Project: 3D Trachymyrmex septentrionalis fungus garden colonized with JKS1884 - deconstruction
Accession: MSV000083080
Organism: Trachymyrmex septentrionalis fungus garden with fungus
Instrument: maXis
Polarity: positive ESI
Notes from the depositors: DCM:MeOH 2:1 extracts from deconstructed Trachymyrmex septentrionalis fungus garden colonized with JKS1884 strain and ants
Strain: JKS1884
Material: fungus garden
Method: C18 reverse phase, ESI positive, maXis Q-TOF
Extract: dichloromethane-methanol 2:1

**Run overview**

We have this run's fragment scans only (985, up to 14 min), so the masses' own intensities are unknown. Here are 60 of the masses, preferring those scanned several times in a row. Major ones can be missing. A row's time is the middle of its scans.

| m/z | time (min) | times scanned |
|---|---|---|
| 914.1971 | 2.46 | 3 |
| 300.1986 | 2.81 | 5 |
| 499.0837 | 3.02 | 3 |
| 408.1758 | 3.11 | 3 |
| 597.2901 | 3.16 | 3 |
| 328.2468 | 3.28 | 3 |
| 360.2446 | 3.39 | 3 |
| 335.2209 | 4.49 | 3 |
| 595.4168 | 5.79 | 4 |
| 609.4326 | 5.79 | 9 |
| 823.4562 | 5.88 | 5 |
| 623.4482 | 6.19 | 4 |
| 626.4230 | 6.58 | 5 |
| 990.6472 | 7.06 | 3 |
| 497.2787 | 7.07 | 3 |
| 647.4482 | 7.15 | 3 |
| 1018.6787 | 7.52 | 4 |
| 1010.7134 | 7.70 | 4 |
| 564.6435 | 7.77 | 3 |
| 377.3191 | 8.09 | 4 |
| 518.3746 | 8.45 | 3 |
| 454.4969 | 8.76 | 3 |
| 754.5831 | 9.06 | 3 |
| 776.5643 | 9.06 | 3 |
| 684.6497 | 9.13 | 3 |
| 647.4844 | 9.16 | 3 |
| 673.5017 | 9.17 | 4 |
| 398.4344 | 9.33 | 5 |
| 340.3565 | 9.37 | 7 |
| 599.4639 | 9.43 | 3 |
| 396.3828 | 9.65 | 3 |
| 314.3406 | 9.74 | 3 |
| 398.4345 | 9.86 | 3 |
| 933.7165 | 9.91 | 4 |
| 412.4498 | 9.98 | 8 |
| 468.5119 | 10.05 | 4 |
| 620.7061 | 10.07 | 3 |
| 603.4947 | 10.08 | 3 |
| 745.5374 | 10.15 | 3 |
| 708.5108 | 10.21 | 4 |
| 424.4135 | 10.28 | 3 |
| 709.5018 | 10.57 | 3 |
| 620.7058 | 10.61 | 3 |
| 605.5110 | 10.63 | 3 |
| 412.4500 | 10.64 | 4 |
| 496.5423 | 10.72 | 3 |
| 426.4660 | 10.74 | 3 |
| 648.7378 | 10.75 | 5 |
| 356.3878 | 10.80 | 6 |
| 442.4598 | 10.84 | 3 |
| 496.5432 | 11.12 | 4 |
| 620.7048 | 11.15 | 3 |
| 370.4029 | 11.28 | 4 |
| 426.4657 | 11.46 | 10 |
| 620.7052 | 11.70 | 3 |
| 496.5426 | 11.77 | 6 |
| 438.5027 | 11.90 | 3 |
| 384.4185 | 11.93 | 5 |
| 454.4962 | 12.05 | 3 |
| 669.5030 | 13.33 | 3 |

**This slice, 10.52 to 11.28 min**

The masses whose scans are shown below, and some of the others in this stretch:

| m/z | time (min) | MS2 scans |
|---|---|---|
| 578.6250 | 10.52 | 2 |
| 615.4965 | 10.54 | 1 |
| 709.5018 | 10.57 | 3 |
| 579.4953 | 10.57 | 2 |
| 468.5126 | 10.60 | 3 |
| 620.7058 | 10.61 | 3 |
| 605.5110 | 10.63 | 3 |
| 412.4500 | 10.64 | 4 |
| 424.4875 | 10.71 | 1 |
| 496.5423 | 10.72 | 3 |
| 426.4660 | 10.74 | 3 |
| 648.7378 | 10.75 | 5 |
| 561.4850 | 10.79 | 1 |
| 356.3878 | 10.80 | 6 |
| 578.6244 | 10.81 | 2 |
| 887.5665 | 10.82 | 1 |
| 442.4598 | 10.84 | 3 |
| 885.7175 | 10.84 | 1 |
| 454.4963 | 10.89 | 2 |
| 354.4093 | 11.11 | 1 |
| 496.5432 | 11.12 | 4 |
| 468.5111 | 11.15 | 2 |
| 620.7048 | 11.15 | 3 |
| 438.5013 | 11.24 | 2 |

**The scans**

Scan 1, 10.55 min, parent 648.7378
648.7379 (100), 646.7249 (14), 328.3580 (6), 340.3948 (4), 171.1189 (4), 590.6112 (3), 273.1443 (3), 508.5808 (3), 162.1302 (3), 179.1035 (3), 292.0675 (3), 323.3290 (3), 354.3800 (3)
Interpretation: Tentative composition C45H94N+.

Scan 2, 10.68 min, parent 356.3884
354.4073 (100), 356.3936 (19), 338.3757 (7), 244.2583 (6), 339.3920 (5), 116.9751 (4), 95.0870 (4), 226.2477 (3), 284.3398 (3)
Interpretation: Tentative composition C23H50NO+. Possibly formed in the source. Much of the strong signal is not assigned to this ion.

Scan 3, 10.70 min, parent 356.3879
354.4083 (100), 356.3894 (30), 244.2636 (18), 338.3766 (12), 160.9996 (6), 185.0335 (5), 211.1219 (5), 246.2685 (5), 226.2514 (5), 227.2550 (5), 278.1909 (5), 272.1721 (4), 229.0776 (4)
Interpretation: Tentative composition C23H50NO+. Possibly formed in the source.

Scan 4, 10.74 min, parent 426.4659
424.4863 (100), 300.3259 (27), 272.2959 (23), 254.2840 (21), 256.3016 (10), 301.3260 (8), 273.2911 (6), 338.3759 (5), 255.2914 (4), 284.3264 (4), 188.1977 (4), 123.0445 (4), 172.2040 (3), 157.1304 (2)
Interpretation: Tentative composition C28H60NO+. This scan alone may not settle the call.

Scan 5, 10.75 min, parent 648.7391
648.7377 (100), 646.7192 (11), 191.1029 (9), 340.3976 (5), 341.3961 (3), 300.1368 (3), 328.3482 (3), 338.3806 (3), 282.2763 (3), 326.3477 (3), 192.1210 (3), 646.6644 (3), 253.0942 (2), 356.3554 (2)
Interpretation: Tentative composition C45H94N+. This scan alone may not settle the call.

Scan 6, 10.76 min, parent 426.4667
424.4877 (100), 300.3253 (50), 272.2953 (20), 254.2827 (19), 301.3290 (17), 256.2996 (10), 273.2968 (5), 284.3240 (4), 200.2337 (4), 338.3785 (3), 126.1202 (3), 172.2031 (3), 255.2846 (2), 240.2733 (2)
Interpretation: Tentative composition C28H60NO+. This scan alone may not settle the call.

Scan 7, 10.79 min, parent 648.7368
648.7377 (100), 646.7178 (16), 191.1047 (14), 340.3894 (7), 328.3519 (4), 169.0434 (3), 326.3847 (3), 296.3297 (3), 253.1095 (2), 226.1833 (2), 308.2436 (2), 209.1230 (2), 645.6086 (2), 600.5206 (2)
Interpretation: Tentative composition C45H94N+.

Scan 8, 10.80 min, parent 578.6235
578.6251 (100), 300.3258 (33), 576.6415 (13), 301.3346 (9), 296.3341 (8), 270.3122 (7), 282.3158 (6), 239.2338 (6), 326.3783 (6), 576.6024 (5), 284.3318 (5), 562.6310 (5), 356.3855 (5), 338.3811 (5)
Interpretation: Tentative composition C39H80NO+.

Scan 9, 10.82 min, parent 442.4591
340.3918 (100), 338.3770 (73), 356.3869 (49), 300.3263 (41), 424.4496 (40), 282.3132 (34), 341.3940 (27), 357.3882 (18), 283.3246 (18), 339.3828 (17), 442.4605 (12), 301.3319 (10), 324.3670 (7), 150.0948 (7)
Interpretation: Tentative composition C28H60NO2+. This scan alone may not settle the call.

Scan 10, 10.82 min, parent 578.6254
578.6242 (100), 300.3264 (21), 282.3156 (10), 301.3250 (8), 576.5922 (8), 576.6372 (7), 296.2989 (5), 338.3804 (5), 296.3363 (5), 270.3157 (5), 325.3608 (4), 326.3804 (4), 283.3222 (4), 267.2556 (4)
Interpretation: Tentative composition C39H80NO+. This scan alone may not settle the call.

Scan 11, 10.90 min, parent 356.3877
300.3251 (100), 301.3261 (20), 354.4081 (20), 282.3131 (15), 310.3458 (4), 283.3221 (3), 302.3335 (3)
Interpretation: Precursor loses C4H8 to 300.3251. Ranked ion formulas (unconfirmed): C23H50NO+ 0.47.

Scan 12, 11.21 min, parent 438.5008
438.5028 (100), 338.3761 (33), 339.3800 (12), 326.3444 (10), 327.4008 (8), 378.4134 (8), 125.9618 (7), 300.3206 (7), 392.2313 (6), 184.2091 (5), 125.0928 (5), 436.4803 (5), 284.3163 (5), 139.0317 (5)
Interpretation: Tentative composition C30H64N+. This scan alone may not settle the call.

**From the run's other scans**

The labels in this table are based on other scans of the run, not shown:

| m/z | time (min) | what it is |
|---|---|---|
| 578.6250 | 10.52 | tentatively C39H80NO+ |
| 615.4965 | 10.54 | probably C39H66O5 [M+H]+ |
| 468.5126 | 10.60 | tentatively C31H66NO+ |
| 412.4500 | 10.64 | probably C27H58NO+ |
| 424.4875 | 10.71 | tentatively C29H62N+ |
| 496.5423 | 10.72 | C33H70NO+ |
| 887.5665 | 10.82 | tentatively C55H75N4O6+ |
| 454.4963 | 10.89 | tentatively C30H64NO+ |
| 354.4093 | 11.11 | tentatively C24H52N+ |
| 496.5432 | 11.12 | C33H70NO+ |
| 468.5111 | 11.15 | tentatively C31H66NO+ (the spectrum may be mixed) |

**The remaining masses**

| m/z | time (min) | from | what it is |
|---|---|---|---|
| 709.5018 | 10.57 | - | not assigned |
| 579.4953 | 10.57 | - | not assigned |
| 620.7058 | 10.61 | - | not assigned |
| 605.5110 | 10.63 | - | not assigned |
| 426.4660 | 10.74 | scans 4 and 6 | tentatively C28H60NO+ |
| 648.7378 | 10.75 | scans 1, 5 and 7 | tentatively C45H94N+ |
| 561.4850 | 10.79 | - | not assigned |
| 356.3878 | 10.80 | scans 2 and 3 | tentatively C23H50NO+ (the spectrum may be mixed) |
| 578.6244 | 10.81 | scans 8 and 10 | tentatively C39H80NO+ |
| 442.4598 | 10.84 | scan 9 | tentatively C28H60NO2+ |
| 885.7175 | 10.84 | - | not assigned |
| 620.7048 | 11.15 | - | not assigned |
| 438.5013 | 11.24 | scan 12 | tentatively C30H64N+ |